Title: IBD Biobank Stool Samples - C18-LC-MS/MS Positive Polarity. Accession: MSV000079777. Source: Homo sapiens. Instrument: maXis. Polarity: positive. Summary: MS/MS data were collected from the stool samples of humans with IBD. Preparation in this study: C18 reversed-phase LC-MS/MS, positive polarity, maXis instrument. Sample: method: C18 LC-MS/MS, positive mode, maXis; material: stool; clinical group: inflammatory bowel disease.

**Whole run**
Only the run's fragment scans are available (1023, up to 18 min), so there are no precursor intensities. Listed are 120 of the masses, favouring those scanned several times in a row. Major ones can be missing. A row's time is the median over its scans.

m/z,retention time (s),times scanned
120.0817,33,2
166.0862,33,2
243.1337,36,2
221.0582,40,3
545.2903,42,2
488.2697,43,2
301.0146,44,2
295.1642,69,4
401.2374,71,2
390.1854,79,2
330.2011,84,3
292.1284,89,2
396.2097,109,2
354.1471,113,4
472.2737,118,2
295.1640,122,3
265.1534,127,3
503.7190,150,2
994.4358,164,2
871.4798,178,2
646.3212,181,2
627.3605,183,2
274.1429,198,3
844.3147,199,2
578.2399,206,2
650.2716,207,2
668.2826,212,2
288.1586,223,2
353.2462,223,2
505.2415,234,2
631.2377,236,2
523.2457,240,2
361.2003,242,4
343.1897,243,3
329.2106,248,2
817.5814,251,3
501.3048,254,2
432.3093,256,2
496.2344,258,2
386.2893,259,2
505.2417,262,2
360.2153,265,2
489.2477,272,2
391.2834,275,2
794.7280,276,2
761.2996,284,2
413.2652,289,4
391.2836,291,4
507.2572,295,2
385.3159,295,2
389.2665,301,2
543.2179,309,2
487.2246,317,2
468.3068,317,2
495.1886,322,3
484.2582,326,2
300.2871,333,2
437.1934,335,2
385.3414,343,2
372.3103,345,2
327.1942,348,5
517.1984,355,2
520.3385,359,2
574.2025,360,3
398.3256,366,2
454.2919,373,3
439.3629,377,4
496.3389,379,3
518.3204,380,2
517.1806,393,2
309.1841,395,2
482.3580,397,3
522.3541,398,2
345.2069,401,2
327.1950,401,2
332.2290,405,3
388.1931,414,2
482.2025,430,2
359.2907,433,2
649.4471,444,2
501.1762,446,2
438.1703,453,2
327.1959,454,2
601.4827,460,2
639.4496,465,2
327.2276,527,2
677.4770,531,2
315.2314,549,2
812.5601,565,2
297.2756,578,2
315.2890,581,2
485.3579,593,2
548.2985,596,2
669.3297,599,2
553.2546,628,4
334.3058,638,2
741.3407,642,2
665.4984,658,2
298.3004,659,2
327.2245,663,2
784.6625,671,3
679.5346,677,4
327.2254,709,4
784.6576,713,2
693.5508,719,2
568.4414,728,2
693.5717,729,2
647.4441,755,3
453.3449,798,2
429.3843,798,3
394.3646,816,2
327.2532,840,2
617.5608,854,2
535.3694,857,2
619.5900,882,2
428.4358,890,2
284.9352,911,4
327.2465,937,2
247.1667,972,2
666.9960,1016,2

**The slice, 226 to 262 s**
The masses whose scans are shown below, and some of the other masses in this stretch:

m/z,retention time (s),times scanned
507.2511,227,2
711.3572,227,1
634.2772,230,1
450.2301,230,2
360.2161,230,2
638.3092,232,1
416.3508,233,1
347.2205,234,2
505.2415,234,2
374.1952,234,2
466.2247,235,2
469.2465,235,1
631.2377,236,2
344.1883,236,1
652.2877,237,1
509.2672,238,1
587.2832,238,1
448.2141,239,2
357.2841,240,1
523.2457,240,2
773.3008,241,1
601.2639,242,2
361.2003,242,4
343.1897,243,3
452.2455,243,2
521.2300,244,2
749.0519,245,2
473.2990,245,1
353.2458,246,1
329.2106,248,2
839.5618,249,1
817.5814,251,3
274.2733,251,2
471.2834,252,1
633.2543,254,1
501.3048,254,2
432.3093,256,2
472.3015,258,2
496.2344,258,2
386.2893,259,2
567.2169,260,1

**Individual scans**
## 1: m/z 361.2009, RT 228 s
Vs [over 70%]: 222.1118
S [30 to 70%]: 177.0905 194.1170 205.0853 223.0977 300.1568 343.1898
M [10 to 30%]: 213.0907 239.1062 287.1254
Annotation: Likely calcium adduct ion: CaC15H33N2O5+.

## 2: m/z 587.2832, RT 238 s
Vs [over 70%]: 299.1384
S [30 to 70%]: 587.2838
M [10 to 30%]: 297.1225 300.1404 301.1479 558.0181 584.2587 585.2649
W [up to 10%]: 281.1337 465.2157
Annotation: Tentative composition C33H39N4O6+. Class: Tetrapyrroles and derivatives.
Peak assignments:
m/z 587.2838 C33H39N4O6+ precursor
m/z 465.2157 C30H29N2O3+ (C3H10N2O3 lost)
m/z 301.1479 C12H21N4O5+
m/z 299.1384 C17H19N2O3+
m/z 297.1225 C17H17N2O3+

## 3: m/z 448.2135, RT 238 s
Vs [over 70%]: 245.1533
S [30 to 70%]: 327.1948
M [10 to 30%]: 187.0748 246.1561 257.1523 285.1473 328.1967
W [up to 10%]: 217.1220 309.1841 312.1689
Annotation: Tentative composition C24H34NO5S+.
Peak assignments:
m/z 309.1841 C21H25O2+ (C3H9NO3S lost)
m/z 285.1473 C18H21O3+ (C6H13NO2S lost)
m/z 257.1523 C17H21O2+ (C7H13NO3S lost)
m/z 245.1533 C16H21O2+
m/z 217.1220 C14H17O2+
m/z 187.0748 C12H11O2+

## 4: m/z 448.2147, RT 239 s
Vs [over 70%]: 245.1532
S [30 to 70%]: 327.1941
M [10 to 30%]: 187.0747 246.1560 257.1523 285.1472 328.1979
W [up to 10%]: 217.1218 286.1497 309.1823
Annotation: Tentative composition C24H34NO5S+.
Peak assignments:
m/z 327.1941 C21H27O3+ (C3H7NO2S lost)
m/z 309.1823 C21H25O2+ (C3H9NO3S lost)
m/z 285.1472 C18H21O3+ (C6H13NO2S lost)
m/z 257.1523 C17H21O2+ (C7H13NO3S lost)
m/z 245.1532 C16H21O2+
m/z 217.1218 C14H17O2+
m/z 187.0747 C12H11O2+

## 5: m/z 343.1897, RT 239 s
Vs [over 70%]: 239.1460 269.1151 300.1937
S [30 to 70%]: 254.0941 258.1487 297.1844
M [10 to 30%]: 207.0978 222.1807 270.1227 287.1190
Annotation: Likely formula C21H26O4 ([M+H]+, ion C21H27O4+). Some main peaks are unassigned, so the spectrum may be mixed.

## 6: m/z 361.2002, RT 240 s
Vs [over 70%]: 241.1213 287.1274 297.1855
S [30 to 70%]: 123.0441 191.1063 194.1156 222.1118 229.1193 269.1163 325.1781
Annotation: Likely formula C21H28O5 ([M+H]+, ion C21H29O5+).
Peak assignments:
m/z 325.1781 C21H25O3+ (2 H2O lost)
m/z 297.1855 C20H25O2+ (CH2O2 + H2O lost)
m/z 287.1274 C17H19O4+ (C4H10O lost)
m/z 241.1213 C16H17O2+ (C5H12O3 lost)
m/z 229.1193 C15H17O2+ (C6H12O3 lost)
m/z 191.1063 C12H15O2+ (C9H14O3 lost)
m/z 123.0441 C7H7O2+
Possible structures for C21H28O5 [M+H]+ (probability):
9% CCCC(O)Cc1cc(O)c2c(c1)OC(C)(C)C1CCC(C(=O)O)=CC21
6% CCCCC(O)c1cc(O)c2c(c1)OC(C)(C)C1CCC(C(=O)O)=CC21
4% C=C(C)C1CCC(C(=O)O)=CC1c1c(O)cc(CCC(O)CC)cc1O
4% CCC(O)CCc1cc(O)c2c(c1)OC(C)(C)C1CCC(C(=O)O)=CC21 (in silico)
77% something else

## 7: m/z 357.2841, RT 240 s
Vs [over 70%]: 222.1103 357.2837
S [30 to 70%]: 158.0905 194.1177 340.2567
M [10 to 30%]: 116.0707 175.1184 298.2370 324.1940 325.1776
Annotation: Precursor loses NH3 to 340.2567. Low-mass fragments fit 116.0707 C5H10NO2+.

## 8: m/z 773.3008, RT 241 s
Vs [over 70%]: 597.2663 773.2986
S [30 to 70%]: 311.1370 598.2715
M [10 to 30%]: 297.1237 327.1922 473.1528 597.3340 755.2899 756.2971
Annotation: Precursor loses H2O to 755.2899, C6H8O6 to 597.2663.

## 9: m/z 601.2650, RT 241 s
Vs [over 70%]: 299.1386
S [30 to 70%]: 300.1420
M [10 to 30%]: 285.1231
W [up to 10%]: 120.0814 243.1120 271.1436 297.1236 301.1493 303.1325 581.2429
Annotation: Likely formula C33H36N4O7 ([M+H]+, ion C33H37N4O7+). Class: Tetrapyrroles and derivatives.
Peak assignments:
m/z 303.1325 C16H19N2O4+
m/z 301.1493 C12H21N4O5+
m/z 299.1386 C17H19N2O3+
m/z 285.1231 C16H17N2O3+
m/z 271.1436 C16H19N2O2+
m/z 243.1120 C14H15N2O2+

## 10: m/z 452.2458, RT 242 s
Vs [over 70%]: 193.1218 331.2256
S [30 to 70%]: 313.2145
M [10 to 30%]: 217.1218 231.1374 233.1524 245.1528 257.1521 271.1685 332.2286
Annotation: Tentative composition C24H38NO5S+.
Peak assignments:
m/z 331.2256 C21H31O3+ (C3H7NO2S lost)
m/z 313.2145 C21H29O2+ (C3H9NO3S lost)
m/z 271.1685 C18H23O2+ (C6H15NO3S lost)
m/z 257.1521 C17H21O2+ (C7H17NO3S lost)
m/z 245.1528 C16H21O2+
m/z 233.1524 C15H21O2+
m/z 231.1374 C15H19O2+
m/z 217.1218 C14H17O2+
m/z 193.1218 C12H17O2+

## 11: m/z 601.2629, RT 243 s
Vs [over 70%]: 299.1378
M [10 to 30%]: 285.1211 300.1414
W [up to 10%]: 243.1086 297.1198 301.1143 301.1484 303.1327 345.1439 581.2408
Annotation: Likely formula C33H36N4O7 ([M+H]+, ion C33H37N4O7+). Class: Tetrapyrroles and derivatives.
Peak assignments:
m/z 345.1439 C18H21N2O5+
m/z 303.1327 C16H19N2O4+
m/z 301.1484 C12H21N4O5+
m/z 299.1378 C17H19N2O3+
m/z 285.1211 C16H17N2O3+
m/z 243.1086 C9H15N4O4+

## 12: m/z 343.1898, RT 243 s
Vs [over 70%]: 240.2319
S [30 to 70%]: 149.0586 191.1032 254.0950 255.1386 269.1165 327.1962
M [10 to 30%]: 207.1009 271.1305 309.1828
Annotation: Likely formula C21H26O4 ([M+H]+, ion C21H27O4+).

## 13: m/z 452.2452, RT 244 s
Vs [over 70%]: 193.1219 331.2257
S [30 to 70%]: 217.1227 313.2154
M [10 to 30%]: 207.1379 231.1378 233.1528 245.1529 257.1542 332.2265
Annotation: Tentative composition C24H38NO5S+.
Peak assignments:
m/z 331.2257 C21H31O3+ (C3H7NO2S lost)
m/z 313.2154 C21H29O2+ (C3H9NO3S lost)
m/z 245.1529 C16H21O2+
m/z 233.1528 C15H21O2+
m/z 231.1378 C15H19O2+
m/z 217.1227 C14H17O2+
m/z 207.1379 C13H19O2+
m/z 193.1219 C12H17O2+

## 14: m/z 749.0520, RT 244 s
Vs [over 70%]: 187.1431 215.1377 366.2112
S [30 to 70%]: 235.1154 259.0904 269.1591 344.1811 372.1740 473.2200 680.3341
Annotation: Unassigned.

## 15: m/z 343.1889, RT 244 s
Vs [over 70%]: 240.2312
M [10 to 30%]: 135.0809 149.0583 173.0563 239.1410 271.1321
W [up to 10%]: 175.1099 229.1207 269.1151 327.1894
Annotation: Likely formula C21H26O4 ([M+H]+, ion C21H27O4+). Some main peaks are unassigned, so the spectrum may be mixed.

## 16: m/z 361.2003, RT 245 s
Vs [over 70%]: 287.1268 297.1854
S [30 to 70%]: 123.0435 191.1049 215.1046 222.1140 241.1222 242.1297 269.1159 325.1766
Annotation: Likely formula C21H28O5 ([M+H]+, ion C21H29O5+).
Peak assignments:
m/z 325.1766 C21H25O3+ (2 H2O lost)
m/z 297.1854 C20H25O2+ (CH2O2 + H2O lost)
m/z 287.1268 C17H19O4+ (C4H10O lost)
m/z 242.1297 C16H18O2+•
m/z 241.1222 C16H17O2+ (C5H12O3 lost)
m/z 215.1046 C14H15O2+ (C7H14O3 lost)
m/z 191.1049 C12H15O2+ (C9H14O3 lost)
m/z 123.0435 C7H7O2+
Possible structures for C21H28O5 [M+H]+ (probability):
9% CCCC(O)Cc1cc(O)c2c(c1)OC(C)(C)C1CCC(C(=O)O)=CC21
6% CCCCC(O)c1cc(O)c2c(c1)OC(C)(C)C1CCC(C(=O)O)=CC21
4% C=C(C)C1CCC(C(=O)O)=CC1c1c(O)cc(CCC(O)CC)cc1O
4% CCC(O)CCc1cc(O)c2c(c1)OC(C)(C)C1CCC(C(=O)O)=CC21 (in silico)
77% something else

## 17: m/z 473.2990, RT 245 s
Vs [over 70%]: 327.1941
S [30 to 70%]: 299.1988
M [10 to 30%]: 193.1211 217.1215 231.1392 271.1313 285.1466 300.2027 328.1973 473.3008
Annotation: Likely formula C27H40N2O5 ([M+H]+, ion C27H41N2O5+).
Peak assignments:
m/z 473.3008 C27H41N2O5+ precursor
m/z 327.1941 C21H27O3+ (C6H14N2O2 lost)
m/z 299.1988 C20H27O2+ (C7H14N2O3 lost)
m/z 285.1466 C18H21O3+ (C9H20N2O2 lost)
m/z 271.1313 C17H19O3+
m/z 217.1215 C14H17O2+
m/z 193.1211 C12H17O2+
Possible structures for C27H40N2O5 [M+H]+ (probability):
17% CCCCCc1cc(O)c2c(c1)OC(C)(C)C1CCC(C(=O)NC(CCCCN)C(=O)O)=CC21 (in silico)
83% something else

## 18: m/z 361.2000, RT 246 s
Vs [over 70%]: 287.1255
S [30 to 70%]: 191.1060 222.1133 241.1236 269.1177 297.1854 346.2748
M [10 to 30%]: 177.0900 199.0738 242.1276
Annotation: Tentative composition C21H29O5+. This ion alone may not settle the call.

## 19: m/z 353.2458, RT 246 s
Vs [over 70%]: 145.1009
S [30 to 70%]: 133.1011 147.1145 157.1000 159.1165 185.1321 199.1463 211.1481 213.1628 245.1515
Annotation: Tentative composition C24H33O2+. This ion alone may not settle the call.
Peak assignments:
m/z 245.1515 C16H21O2+ (C8H12 lost)
m/z 213.1628 C16H21+ (C8H12O2 lost)
m/z 211.1481 C16H19+ (C8H14O2 lost)
m/z 199.1463 C15H19+ (C9H14O2 lost)
m/z 185.1321 C14H17+ (C10H16O2 lost)
m/z 159.1165 C12H15+ (C12H18O2 lost)
m/z 157.1000 C12H13+ (C12H20O2 lost)
m/z 145.1009 C11H13+
m/z 133.1011 C10H13+

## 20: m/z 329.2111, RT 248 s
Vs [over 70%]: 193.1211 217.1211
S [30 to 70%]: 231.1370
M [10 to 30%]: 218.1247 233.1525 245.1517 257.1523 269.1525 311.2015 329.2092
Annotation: Composition C21H29O3+; not identified further.
Peak assignments:
m/z 329.2092 C21H29O3+ precursor
m/z 269.1525 C18H21O2+ (C3H8O lost)
m/z 257.1523 C17H21O2+ (C4H8O lost)
m/z 245.1517 C16H21O2+ (C5H8O lost)
m/z 233.1525 C15H21O2+ (C6H8O lost)
m/z 231.1370 C15H19O2+ (C6H10O lost)
m/z 217.1211 C14H17O2+ (C7H12O lost)
m/z 193.1211 C12H17O2+ (C9H12O lost)

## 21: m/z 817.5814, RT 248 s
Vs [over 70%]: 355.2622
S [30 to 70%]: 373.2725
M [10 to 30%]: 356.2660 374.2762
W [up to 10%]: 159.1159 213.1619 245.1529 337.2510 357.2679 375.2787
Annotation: Composition C48H81O10+; not identified further. Class: Steroids and steroid derivatives.
Peak assignments:
m/z 373.2725 C24H37O3+
m/z 355.2622 C24H35O2+
m/z 337.2510 C24H33O+
m/z 245.1529 C16H21O2+

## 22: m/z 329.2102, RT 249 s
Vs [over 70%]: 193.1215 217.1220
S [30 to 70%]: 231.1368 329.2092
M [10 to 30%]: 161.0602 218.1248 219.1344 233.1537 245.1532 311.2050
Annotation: Composition C21H29O3+; not identified further.
Peak assignments:
m/z 329.2092 C21H29O3+ precursor
m/z 245.1532 C16H21O2+ (C5H8O lost)
m/z 233.1537 C15H21O2+ (C6H8O lost)
m/z 231.1368 C15H19O2+ (C6H10O lost)
m/z 217.1220 C14H17O2+ (C7H12O lost)
m/z 193.1215 C12H17O2+ (C9H12O lost)
Possible structures for C21H28O3 [M+H]+ (probability):
6% CCCCCc1cc(O)c2c(c1)OC(C)(C)C1CCC(C=O)=CC21
5% C=C(C)C1CCC(C=O)=CC1c1c(O)cc(CCCCC)cc1O
4% C=C(C=O)C1CCC(C)=CC1c1c(O)cc(CCCCC)cc1O
4% CCCCCc1cc(O)c2c(c1)OC(C)(C)C1CC(C(C)=O)=CC21
81% something else

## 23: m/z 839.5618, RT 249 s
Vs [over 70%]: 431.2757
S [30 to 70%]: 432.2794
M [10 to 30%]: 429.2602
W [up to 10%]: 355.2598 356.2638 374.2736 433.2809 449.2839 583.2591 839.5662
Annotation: Composition C48H80NaO10+; not identified further. Class: Steroids and steroid derivatives.

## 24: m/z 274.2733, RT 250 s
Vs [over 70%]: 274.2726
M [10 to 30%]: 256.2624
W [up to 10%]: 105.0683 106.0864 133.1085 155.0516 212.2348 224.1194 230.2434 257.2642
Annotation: Composition C16H36NO2+; not identified further.

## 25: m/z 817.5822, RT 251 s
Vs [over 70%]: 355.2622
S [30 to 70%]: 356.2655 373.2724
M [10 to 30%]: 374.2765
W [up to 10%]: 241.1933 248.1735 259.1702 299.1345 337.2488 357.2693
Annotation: Composition C48H81O10+; not identified further. Class: Steroids and steroid derivatives.
Peak assignments:
m/z 373.2724 C24H37O3+
m/z 355.2622 C24H35O2+
m/z 337.2488 C24H33O+
m/z 241.1933 C18H25+

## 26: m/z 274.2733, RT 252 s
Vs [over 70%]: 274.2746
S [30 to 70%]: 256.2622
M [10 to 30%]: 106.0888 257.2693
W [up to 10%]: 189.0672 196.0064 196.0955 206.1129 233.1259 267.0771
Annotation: Composition C16H36NO2+; not identified further.

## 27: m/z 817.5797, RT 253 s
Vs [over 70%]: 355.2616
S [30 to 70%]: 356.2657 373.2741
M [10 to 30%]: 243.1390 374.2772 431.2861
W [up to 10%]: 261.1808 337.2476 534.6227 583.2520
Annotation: Composition C48H81O10+; not identified further. This scan alone may not settle the call.
Peak assignments:
m/z 373.2741 C24H37O3+
m/z 355.2616 C24H35O2+

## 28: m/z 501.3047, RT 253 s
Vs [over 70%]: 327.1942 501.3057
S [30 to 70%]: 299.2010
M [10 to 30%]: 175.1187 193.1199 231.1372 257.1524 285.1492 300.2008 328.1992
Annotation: Likely formula C27H40N4O5 ([M+H]+, ion C27H41N4O5+).
Peak assignments:
m/z 501.3057 C27H41N4O5+ precursor
m/z 327.1942 C21H27O3+ (C6H14N4O2 lost)
m/z 299.2010 C20H27O2+
m/z 257.1524 C17H21O2+
m/z 231.1372 C15H19O2+
m/z 175.1187 C6H15N4O2+
Possible structures for C27H40N4O5 [M+H]+ (probability):
15% CCCCCc1cc(O)c2c(c1)OC(C)(C)C1CCC(C(=O)NC(CCCNC(=N)N)C(=O)O)=CC21 (in silico)
85% something else

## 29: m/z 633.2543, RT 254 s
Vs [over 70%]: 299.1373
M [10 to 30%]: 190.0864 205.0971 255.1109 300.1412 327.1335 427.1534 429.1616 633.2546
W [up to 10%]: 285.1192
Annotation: Tentative composition C33H37N4O9+.
Peak assignments:
m/z 633.2546 C33H37N4O9+ precursor
m/z 427.1534 C27H23O5+
m/z 327.1335 C18H19N2O4+
m/z 299.1373 C17H19N2O3+
m/z 255.1109 C15H15N2O2+
m/z 205.0971 C11H13N2O2+
m/z 190.0864 C11H12NO2+

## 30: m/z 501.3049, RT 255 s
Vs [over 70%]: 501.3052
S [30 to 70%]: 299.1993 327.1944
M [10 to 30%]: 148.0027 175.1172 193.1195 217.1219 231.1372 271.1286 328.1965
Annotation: Likely formula C27H40N4O5 ([M+H]+, ion C27H41N4O5+).
Peak assignments:
m/z 501.3052 C27H41N4O5+ precursor
m/z 327.1944 C21H27O3+ (C6H14N4O2 lost)
m/z 299.1993 C20H27O2+
m/z 271.1286 C12H19N2O5+
m/z 231.1372 C15H19O2+
m/z 217.1219 C14H17O2+
m/z 193.1195 C10H15N3O+•
m/z 175.1172 C6H15N4O2+
Possible structures for C27H40N4O5 [M+H]+ (probability):
15% CCCCCc1cc(O)c2c(c1)OC(C)(C)C1CCC(C(=O)NC(CCCNC(=N)N)C(=O)O)=CC21 (in silico)
85% something else

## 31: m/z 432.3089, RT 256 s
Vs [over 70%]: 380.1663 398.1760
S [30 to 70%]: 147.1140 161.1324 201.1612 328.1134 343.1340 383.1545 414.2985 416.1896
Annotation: Tentative composition C26H42NO4+. Some main peaks are unassigned, so the spectrum may be mixed.

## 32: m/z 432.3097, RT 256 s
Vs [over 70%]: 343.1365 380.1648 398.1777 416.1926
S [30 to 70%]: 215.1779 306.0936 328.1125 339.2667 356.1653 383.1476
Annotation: Tentative composition C26H42NO4+. Some main peaks are unassigned, so the spectrum may be mixed.

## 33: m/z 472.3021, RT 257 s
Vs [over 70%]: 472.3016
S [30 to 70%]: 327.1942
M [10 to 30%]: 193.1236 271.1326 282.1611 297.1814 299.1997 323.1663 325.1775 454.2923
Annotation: Tentative composition C26H43NNaO5+. This scan alone may not settle the call.

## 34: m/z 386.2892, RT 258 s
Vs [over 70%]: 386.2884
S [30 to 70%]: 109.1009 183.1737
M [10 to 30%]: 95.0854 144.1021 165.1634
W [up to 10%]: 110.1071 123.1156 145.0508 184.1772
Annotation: Likely formula C21H39NO5 ([M+H]+, ion C21H40NO5+).
Peak assignments:
m/z 386.2884 C21H40NO5+ precursor
m/z 183.1737 C12H23O+
m/z 165.1634 C12H21+
m/z 145.0508 C9H7NO+•
m/z 144.1021 C7H14NO2+
m/z 123.1156 C9H15+
m/z 109.1009 C8H13+
m/z 95.0854 C7H11+

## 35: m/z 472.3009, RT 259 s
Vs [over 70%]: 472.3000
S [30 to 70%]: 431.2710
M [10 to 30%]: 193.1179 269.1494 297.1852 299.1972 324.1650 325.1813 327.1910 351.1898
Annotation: Tentative composition C26H43NNaO5+. This scan alone may not settle the call.

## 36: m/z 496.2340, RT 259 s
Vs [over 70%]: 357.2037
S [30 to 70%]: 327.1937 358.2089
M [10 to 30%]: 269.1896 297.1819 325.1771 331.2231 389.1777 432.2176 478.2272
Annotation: Precursor loses CH2O2 + H2O to 432.2176.

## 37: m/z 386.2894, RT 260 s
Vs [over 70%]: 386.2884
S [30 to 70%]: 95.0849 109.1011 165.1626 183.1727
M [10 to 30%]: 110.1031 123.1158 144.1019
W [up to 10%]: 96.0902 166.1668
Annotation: Likely formula C21H39NO5 ([M+H]+, ion C21H40NO5+).
Peak assignments:
m/z 386.2884 C21H40NO5+ precursor
m/z 183.1727 C12H23O+
m/z 165.1626 C12H21+
m/z 144.1019 C7H14NO2+
m/z 123.1158 C9H15+
m/z 109.1011 C8H13+
m/z 95.0849 C7H11+

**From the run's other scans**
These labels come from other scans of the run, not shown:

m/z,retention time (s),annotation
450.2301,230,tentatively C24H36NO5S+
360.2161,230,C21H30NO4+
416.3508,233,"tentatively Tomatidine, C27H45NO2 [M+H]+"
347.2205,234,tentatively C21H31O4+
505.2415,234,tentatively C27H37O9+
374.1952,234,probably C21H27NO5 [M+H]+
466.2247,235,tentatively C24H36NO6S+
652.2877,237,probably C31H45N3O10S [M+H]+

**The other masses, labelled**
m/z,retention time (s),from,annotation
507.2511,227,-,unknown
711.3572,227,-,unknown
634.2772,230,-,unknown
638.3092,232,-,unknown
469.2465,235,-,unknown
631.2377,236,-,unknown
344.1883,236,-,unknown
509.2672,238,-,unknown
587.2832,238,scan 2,tentatively C33H39N4O6+
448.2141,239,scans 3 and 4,tentatively C24H34NO5S+
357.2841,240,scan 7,unknown
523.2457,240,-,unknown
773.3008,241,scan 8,unknown
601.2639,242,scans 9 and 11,probably C33H36N4O7 [M+H]+
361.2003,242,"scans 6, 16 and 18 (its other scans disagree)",probably C21H28O5 [M+H]+
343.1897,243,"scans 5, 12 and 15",probably C21H26O4 [M+H]+ (the spectrum may be mixed)
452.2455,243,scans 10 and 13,tentatively C24H38NO5S+
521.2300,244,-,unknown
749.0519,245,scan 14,unknown
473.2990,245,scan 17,probably C27H40N2O5 [M+H]+
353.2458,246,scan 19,tentatively C24H33O2+
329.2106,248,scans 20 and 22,C21H29O3+
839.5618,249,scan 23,C48H80NaO10+
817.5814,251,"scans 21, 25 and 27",C48H81O10+
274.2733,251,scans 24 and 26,probably C16H36NO2+
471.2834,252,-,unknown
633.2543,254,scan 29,tentatively C33H37N4O9+
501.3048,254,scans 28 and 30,probably C27H40N4O5 [M+H]+
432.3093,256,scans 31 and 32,tentatively C26H42NO4+ (the spectrum may be mixed)
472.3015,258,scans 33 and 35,tentatively C26H43NNaO5+
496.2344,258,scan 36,unknown
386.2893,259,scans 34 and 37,probably C21H39NO5 [M+H]+
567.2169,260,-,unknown